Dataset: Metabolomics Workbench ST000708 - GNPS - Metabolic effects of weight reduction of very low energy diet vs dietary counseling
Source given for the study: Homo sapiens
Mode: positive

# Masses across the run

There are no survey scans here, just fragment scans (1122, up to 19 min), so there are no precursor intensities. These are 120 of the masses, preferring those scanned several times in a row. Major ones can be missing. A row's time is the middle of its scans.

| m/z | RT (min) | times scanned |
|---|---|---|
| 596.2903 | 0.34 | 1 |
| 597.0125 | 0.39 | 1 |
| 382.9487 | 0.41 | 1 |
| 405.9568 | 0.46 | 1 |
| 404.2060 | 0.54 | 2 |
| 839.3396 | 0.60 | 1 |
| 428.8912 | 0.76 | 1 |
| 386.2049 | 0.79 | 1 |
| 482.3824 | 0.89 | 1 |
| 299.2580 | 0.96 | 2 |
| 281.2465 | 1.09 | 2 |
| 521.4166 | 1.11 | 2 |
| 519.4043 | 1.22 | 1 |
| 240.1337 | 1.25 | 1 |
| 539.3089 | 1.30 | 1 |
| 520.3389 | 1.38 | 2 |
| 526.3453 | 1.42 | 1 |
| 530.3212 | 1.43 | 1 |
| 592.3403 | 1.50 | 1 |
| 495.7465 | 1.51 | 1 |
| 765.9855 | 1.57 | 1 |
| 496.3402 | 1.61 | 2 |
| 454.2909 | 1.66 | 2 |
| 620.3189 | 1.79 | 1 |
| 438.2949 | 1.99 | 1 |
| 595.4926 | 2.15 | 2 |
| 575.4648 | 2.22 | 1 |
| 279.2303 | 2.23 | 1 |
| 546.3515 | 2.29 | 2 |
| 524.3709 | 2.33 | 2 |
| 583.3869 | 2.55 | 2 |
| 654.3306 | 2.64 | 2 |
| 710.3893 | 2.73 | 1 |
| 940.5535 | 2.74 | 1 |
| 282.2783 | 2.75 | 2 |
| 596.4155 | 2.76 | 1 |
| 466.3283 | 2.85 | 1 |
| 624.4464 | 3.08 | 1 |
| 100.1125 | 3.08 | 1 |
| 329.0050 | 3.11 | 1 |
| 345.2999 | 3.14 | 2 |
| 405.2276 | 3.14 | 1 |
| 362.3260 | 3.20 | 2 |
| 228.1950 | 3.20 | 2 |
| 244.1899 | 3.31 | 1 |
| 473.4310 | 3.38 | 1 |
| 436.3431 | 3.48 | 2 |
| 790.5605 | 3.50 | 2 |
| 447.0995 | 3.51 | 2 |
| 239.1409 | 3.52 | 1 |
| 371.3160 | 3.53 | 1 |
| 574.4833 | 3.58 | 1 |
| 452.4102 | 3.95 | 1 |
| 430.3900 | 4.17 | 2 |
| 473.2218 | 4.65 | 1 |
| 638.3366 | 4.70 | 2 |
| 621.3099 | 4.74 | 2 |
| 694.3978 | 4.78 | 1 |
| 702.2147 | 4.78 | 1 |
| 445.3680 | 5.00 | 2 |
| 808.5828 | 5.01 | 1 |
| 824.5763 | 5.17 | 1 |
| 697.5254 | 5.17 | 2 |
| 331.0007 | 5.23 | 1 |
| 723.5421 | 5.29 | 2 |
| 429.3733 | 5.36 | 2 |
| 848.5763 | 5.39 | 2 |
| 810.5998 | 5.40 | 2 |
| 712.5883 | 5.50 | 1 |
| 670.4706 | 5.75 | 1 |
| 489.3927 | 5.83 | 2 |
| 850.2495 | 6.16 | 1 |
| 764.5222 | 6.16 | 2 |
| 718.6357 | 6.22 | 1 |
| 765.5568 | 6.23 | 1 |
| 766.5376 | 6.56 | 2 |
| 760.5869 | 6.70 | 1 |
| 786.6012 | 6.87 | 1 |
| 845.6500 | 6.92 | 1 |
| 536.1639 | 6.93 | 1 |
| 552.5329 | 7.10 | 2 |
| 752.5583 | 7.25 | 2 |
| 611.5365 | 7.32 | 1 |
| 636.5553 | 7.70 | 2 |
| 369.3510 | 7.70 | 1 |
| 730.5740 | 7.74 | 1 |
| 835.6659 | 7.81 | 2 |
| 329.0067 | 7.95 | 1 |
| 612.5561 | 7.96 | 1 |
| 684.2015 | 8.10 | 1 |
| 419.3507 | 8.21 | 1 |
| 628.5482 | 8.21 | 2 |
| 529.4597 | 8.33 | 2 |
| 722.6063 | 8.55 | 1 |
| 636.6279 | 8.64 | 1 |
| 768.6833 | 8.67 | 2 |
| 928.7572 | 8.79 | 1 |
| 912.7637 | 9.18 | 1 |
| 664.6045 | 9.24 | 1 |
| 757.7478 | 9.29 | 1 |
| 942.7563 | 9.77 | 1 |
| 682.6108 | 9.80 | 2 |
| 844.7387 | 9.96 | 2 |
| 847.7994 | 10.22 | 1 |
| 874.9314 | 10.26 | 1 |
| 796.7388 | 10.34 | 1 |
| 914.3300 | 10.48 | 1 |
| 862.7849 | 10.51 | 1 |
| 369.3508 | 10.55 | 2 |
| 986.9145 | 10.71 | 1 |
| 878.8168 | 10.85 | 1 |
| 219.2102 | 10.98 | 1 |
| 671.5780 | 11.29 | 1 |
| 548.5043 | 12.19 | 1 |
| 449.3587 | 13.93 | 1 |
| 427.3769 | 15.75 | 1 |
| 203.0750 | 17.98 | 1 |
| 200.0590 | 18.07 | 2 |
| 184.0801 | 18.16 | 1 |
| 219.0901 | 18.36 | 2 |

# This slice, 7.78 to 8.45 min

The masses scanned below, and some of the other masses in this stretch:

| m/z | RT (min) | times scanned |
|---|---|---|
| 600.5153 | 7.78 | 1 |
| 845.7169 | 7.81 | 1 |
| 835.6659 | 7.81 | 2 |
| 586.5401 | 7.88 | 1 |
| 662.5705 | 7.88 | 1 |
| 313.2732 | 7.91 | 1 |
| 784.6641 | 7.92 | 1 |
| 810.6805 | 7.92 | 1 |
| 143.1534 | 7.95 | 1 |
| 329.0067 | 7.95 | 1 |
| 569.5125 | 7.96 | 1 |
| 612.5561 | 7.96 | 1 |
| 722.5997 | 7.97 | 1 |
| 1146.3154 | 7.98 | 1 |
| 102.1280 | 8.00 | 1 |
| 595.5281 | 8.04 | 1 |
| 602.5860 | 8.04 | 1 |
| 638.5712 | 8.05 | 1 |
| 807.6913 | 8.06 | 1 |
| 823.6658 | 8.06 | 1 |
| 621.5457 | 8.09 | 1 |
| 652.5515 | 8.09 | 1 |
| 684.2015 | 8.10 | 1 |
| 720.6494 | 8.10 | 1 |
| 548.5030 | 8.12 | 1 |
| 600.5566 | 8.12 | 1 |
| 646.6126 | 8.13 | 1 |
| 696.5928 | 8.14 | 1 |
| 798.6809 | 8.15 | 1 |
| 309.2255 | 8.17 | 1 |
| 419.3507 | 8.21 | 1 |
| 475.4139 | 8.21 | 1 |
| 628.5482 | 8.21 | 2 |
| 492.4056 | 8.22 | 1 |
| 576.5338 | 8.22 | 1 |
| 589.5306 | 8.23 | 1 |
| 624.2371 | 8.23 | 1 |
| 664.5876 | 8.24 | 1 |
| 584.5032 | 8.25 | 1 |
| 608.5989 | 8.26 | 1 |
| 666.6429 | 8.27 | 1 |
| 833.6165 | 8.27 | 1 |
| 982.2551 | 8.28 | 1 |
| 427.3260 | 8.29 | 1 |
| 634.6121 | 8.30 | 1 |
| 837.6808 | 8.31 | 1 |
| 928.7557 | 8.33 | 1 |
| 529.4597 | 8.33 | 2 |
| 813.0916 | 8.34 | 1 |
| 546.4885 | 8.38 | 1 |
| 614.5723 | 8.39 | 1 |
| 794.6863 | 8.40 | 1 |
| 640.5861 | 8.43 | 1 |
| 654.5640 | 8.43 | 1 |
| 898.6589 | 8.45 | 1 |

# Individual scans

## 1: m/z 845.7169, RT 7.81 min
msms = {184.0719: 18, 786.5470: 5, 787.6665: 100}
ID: A weak lead: HexCer 42:1;O3, C48H93NO9, [M+NH4]+. Confidence 0.59.
Assigned peaks:
  787.6665 = C46H91O9+ (C2H6N2 lost)

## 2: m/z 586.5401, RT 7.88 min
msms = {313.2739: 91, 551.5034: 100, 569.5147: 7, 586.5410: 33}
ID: Fragments are those of a diacylglycerol. Mass fits DG 16:0_16:0, C35H68O5, as [M+NH4]+.
Assigned peaks:
  313.2739 = C19H37O3+
  551.5034 = C35H67O4+ (H2O + NH3 lost)
  569.5147 = C35H69O5+ (NH3 lost)
  586.5410 = precursor

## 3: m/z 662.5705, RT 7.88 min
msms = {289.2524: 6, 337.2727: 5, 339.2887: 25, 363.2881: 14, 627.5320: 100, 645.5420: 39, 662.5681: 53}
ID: DG 18:1_20:3, C41H72O5, [M+NH4]+; diacylglycerol by its class-specific fragments. Double-bond positions are not determined.
Assigned peaks:
  289.2524 = C20H33O+
  337.2727 = C21H37O3+
  339.2887 = C21H39O3+
  363.2881 = C23H39O3+
  627.5320 = C41H71O4+ (H2O + NH3 lost)
  645.5420 = C41H73O5+ (NH3 lost)
  662.5681 = precursor

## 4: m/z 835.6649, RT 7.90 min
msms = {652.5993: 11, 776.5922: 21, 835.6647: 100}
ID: [M+Na]+ of SM 42:2;O2, C47H93N2O6P. Confidence 0.99.
Assigned peaks:
  776.5922 = C44H84NNaO6P+ (C3H9N lost)
  835.6647 = precursor

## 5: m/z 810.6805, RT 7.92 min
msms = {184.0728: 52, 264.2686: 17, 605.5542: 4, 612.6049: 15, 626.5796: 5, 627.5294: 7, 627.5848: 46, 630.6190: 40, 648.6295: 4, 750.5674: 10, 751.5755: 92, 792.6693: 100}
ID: Neutral losses: H2O to 792.6693, C6H12O6 to 630.6190.

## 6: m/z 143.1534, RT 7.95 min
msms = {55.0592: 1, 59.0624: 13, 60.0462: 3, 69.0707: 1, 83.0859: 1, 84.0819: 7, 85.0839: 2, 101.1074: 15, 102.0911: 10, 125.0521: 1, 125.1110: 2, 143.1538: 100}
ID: C8H19N2+; most likely C8H18N2 as [M+H]+. No structure assigned.

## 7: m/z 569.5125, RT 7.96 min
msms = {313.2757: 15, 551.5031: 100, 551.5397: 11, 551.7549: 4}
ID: Comes out with scan 2, and together they fit one molecule, C35H68O5, as [M+NH4]+ there and [M+H]+ here. So this ion is probably C35H69O5+.
Assigned peaks:
  551.5031 = C35H67O4+ (H2O lost)

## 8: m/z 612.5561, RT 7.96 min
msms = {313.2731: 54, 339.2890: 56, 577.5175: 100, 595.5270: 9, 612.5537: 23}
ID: Level 3: DG 16:0_18:1 | C37H70O5 | [M+NH4]+. Chain lengths come from the fragments; sn-positions and double-bond positions are open.
Assigned peaks:
  313.2731 = C19H37O3+
  339.2890 = C21H39O3+
  577.5175 = C37H69O4+ (H2O + NH3 lost)
  595.5270 = C37H71O5+ (NH3 lost)
  612.5537 = precursor

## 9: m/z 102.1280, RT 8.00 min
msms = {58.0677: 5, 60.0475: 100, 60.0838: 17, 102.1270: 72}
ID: Tentative composition C6H16N+. Some main peaks are unassigned, so the spectrum may be mixed.

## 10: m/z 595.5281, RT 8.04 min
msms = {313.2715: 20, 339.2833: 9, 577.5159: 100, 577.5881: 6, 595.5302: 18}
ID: Elutes with scan 8, and the two masses fit one molecule, C37H70O5, as [M+NH4]+ there and [M+H]+ here. The ion is then C37H71O5+.
Assigned peaks:
  313.2715 = C19H37O3+
  577.5159 = C37H69O4+ (H2O lost)
  595.5302 = precursor

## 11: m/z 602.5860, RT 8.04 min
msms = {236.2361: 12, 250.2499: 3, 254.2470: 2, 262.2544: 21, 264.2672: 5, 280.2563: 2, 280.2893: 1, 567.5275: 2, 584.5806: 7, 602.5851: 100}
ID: A weak lead: Cer 40:2;O2, C40H77NO3, [M+H-H2O]+. Confidence 0.62.
Assigned peaks:
  236.2361 = C16H30N+
  254.2470 = C16H32NO+
  262.2544 = C18H32N+
  264.2672 = C18H34N+
  602.5851 = precursor

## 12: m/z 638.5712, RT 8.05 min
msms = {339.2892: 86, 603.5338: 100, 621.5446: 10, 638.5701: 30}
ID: Fragments are those of a diacylglycerol. Mass fits DG 18:1_18:1, C39H72O5, as [M+NH4]+.
Assigned peaks:
  339.2892 = C21H39O3+
  603.5338 = C39H71O4+ (H2O + NH3 lost)
  621.5446 = C39H73O5+ (NH3 lost)
  638.5701 = precursor

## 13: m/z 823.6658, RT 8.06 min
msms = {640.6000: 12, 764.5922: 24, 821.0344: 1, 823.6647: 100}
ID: C46H93N2NaO6P+; most likely C46H93N2O6P as [M+Na]+. No structure assigned. Confidence 0.99. Likely class: Sphingolipids.
Assigned peaks:
  764.5922 = C43H84NNaO6P+ (C3H9N lost)
  823.6647 = precursor

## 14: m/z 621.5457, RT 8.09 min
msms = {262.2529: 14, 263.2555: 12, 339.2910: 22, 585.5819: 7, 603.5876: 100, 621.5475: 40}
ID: Comes out with scan 12, and together they fit one molecule, C39H72O5, as [M+NH4]+ there and [M+H]+ here. That would make the ion C39H73O5+.

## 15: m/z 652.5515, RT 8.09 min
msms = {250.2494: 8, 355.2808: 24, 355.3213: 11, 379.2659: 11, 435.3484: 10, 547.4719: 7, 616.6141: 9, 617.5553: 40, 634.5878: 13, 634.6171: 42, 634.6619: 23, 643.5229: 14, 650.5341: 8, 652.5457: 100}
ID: Tentative composition C39H74NO6+.

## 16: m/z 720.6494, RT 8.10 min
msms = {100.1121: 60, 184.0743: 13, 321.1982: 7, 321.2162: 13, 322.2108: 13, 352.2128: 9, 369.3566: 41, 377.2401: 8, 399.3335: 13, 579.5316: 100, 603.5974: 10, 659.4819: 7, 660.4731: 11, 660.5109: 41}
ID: Tentative composition C45H86NO5+. Confidence 0.56.
Assigned peaks:
  579.5316 = C37H71O4+

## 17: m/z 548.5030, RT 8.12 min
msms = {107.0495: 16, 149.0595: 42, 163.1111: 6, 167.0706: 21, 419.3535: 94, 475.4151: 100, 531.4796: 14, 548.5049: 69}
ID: The ion is C35H66NO3+. Confidence 1.00. Likely class: Fatty Acyls.
Assigned peaks:
  107.0495 = C7H7O+
  149.0595 = C9H9O2+
  163.1111 = C11H15O+
  167.0706 = C9H11O3+
  419.3535 = C27H47O3+
  475.4151 = C31H55O3+ (C4H11N lost)
  531.4796 = C35H63O3+ (NH3 lost)
  548.5049 = precursor

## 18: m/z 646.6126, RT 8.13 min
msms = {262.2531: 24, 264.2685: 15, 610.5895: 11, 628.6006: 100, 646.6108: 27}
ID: C42H80NO3+; most likely C42H79NO3 as [M+H]+. No structure assigned. Confidence 0.99.
Assigned peaks:
  262.2531 = C18H32N+
  264.2685 = C18H34N+
  610.5895 = C42H76NO+ (2 H2O lost)
  628.6006 = C42H78NO2+ (H2O lost)
  646.6108 = precursor

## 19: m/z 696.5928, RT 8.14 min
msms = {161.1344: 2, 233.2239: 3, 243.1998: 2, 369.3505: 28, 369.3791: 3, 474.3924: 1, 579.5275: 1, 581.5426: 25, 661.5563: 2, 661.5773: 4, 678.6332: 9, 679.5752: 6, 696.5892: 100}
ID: Tentative composition C45H78NO4+.

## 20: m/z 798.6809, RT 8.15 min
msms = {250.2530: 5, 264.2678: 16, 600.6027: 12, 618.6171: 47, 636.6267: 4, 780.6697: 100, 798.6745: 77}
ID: C47H92NO8+; most likely C47H91NO8 as [M+H]+. No structure assigned. Confidence 1.00. Likely class: Sphingolipids.
Assigned peaks:
  250.2530 = C17H32N+
  264.2678 = C18H34N+
  600.6027 = C41H78NO+
  618.6171 = C41H80NO2+
  636.6267 = C41H82NO3+
  780.6697 = C47H90NO7+ (H2O lost)
  798.6745 = precursor

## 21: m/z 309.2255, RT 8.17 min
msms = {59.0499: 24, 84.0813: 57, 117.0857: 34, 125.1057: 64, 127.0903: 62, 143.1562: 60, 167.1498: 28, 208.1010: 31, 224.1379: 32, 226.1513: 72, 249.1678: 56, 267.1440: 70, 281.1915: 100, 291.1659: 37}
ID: Low-mass fragments fit 84.0813 C5H10N+, 59.0499 C3H7O+.

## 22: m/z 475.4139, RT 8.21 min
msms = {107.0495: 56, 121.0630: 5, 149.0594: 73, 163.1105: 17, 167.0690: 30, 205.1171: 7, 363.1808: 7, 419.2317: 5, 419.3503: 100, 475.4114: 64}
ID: Tentatively octadecyl 3-(3-tert-butyl-4-hydroxyphenyl)propanoate, CCCCCCCCCCCCCCCCCCOC(=O)CCc1ccc(O)c(C(C)(C)C)c1 or a related isomer (C31H54O3, [M+H]+). Confidence 0.58. Likely class: Fatty Acyls.
Assigned peaks:
  107.0495 = C7H7O+
  149.0594 = C9H9O2+
  163.1105 = C11H15O+
  167.0690 = C9H11O3+
  419.3503 = C27H47O3+ (C4H8 lost)
  475.4114 = precursor

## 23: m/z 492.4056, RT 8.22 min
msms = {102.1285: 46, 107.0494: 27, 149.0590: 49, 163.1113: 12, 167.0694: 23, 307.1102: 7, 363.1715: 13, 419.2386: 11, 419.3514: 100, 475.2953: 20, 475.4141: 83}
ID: Tentative composition C30H54NO4+. The call may need more than this one scan. Confidence 0.61.
Assigned peaks:
  107.0494 = C7H7O+
  149.0590 = C9H9O2+
  163.1113 = C11H15O+
  167.0694 = C9H11O3+
  419.3514 = C27H47O3+ (C3H7NO lost)

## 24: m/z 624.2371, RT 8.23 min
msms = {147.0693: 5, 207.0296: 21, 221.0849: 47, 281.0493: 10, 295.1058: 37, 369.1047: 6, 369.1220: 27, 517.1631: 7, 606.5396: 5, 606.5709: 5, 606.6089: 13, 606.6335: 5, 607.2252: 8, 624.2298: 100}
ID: Reads as siloxane background ion. Confidence 0.95.

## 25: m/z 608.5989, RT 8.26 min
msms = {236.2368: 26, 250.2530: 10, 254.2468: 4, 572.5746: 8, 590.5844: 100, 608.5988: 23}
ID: A weak lead: Cer 39:1;O2, C39H77NO3, [M+H]+. Confidence 0.62.
Assigned peaks:
  236.2368 = C16H30N+
  250.2530 = C17H32N+
  254.2468 = C16H32NO+
  572.5746 = C39H74NO+ (2 H2O lost)
  590.5844 = C39H76NO2+ (H2O lost)
  608.5988 = precursor

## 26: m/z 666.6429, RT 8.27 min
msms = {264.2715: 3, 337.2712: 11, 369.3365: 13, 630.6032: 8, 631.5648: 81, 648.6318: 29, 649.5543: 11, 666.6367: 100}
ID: The ion is C42H84NO4+. A better scan would help confirm this.

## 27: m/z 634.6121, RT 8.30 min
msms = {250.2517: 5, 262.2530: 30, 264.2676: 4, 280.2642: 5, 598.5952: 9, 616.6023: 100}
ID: C41H80NO3+; most likely C41H79NO3 as [M+H]+. No structure assigned. Confidence 0.99.
Assigned peaks:
  250.2517 = C17H32N+
  262.2530 = C18H32N+
  264.2676 = C18H34N+
  280.2642 = C18H34NO+
  598.5952 = C41H76NO+ (2 H2O lost)
  616.6023 = C41H78NO2+ (H2O lost)

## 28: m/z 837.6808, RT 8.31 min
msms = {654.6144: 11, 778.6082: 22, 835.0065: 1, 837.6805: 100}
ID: [M+Na]+ of SM 42:1;O2, C47H95N2O6P. Confidence 0.94.
Assigned peaks:
  778.6082 = C44H86NNaO6P+ (C3H9N lost)
  837.6805 = precursor

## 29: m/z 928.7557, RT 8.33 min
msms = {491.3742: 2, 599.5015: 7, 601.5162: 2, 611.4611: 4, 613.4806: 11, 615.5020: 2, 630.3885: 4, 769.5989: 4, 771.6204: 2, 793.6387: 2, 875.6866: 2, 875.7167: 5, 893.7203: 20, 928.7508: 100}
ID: Tentative composition C57H102NO8+.
Assigned peaks:
  491.3742 = C30H51O5+
  599.5015 = C39H67O4+
  601.5162 = C39H69O4+
  613.4806 = C39H65O5+
  615.5020 = C39H67O5+
  769.5989 = C48H81O7+
  875.7167 = C57H95O6+ (2 H2O + NH3 lost)
  893.7203 = C57H97O7+ (H2O + NH3 lost)
  928.7508 = precursor

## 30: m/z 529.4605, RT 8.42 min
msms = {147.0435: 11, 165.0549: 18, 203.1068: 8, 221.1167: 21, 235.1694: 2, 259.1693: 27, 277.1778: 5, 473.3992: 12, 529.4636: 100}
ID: Tentatively CCCCCCCCCCCCCCCCCCOC(=O)C=Cc1cc(C(C)(C)C)c(O)c(C(C)(C)C)c1 or a related isomer (C35H60O3, [M+H]+). Confidence 0.67.
Assigned peaks:
  147.0435 = C9H7O2+
  165.0549 = C9H9O3+
  203.1068 = C13H15O2+
  221.1167 = C13H17O3+
  235.1694 = C15H23O2+
  259.1693 = C17H23O2+
  277.1778 = C17H25O3+
  473.3992 = C31H53O3+ (C4H8 lost)
  529.4636 = precursor

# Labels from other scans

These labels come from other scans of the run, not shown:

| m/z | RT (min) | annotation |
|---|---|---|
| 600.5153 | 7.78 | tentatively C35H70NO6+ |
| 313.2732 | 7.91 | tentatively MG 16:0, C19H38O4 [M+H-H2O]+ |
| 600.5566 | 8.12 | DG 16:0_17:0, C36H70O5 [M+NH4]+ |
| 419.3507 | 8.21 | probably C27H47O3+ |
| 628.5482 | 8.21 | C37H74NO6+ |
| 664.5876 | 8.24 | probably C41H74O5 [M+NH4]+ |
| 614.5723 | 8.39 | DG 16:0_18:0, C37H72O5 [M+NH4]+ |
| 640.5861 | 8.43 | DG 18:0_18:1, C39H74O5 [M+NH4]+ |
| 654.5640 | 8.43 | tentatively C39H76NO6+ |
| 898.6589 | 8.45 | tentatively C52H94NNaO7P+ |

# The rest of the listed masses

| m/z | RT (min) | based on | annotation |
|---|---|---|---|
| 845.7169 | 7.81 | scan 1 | tentatively HexCer 42:1;O3, C48H93NO9 [M+NH4]+ |
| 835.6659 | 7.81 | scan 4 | SM 42:2;O2, C47H93N2O6P [M+Na]+ |
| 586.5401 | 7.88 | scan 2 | DG 16:0_16:0, C35H68O5 [M+NH4]+ |
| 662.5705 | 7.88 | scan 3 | DG 18:1_20:3, C41H72O5 [M+NH4]+ |
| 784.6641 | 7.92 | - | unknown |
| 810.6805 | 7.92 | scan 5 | unknown |
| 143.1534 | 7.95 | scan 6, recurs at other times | probably C8H18N2 [M+H]+ (perhaps background, or a peak's tail) |
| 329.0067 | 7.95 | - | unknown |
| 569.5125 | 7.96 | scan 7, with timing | probably [M+H]+ of the molecule that gives 586.5401 (DG 16:0_16:0) |
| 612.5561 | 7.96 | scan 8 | DG 16:0_18:1, C37H70O5 [M+NH4]+ |
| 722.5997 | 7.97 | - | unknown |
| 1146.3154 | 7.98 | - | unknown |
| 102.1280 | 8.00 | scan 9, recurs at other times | tentatively C6H16N+ (the spectrum may be mixed) (perhaps background, or a peak's tail) |
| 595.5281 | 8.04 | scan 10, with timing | probably [M+H]+ of the molecule that gives 612.5561 (DG 16:0_18:1) |
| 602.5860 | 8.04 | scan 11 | tentatively Cer 40:2;O2, C40H77NO3 [M+H-H2O]+ |
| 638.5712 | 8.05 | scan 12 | DG 18:1_18:1, C39H72O5 [M+NH4]+ |
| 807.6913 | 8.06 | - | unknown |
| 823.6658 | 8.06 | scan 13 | probably C46H93N2O6P [M+Na]+ |
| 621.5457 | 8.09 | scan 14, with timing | probably [M+H]+ of the molecule that gives 638.5712 (DG 18:1_18:1) |
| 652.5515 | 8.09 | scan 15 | tentatively C39H74NO6+ |
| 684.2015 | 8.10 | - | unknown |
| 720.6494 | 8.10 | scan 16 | tentatively C45H86NO5+ |
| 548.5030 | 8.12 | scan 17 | C35H66NO3+ |
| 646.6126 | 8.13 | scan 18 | probably C42H79NO3 [M+H]+ |
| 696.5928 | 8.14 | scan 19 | tentatively C45H78NO4+ |
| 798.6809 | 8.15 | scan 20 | probably C47H91NO8 [M+H]+ |
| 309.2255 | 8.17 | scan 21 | unknown |
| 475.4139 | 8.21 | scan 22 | tentatively octadecyl 3-(3-tert-butyl-4-hydroxyphenyl)propanoate or an isomer, C31H54O3 [M+H]+, usually a lab contaminant |
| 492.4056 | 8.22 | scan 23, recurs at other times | tentatively C30H54NO4+ (perhaps background, or a peak's tail) |
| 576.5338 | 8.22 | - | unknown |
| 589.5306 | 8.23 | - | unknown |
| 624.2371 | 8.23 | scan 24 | probably a siloxane background ion |
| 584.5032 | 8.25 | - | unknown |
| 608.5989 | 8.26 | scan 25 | tentatively Cer 39:1;O2, C39H77NO3 [M+H]+ |
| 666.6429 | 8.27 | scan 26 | probably C42H84NO4+ |
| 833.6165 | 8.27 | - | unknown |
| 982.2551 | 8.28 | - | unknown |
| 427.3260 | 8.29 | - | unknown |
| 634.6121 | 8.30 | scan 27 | probably C41H79NO3 [M+H]+ |
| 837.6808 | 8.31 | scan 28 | SM 42:1;O2, C47H95N2O6P [M+Na]+ |
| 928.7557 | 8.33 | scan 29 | tentatively C57H102NO8+ |
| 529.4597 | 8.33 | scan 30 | tentatively CCCCCCCCCCCCCCCCCCOC(=O)C=Cc1cc(C(C)(C)C)c(O)c(C(C)(C)C)c1 or an isomer, C35H60O3 [M+H]+, usually a lab contaminant |
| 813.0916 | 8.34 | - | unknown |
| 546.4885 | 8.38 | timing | probably [M+NH4]+ of the molecule that gives 529.4597 (C35H60O3), usually a lab contaminant |
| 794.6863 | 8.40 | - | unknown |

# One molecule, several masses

- At 7.88 min, 2 masses probably come from one molecule, DG 16:0_16:0 (C35H68O5): 586.5401 [M+NH4]+ and 569.5125 [M+H]+.
- At 7.96 min, 2 masses probably come from one molecule, DG 16:0_18:1 (C37H70O5): 612.5561 [M+NH4]+ and 595.5281 [M+H]+.
- At 8.05 min, 2 masses probably come from one molecule, DG 18:1_18:1 (C39H72O5): 638.5712 [M+NH4]+ and 621.5457 [M+H]+.
- At 8.33 min, 2 masses probably come from one molecule, tentatively CCCCCCCCCCCCCCCCCCOC(=O)C=Cc1cc(C(C)(C)C)c(O)c(C(C)(C)C)c1 or an isomer (C35H60O3), usually a lab contaminant: 529.4597 [M+H]+ and 546.4885 [M+NH4]+.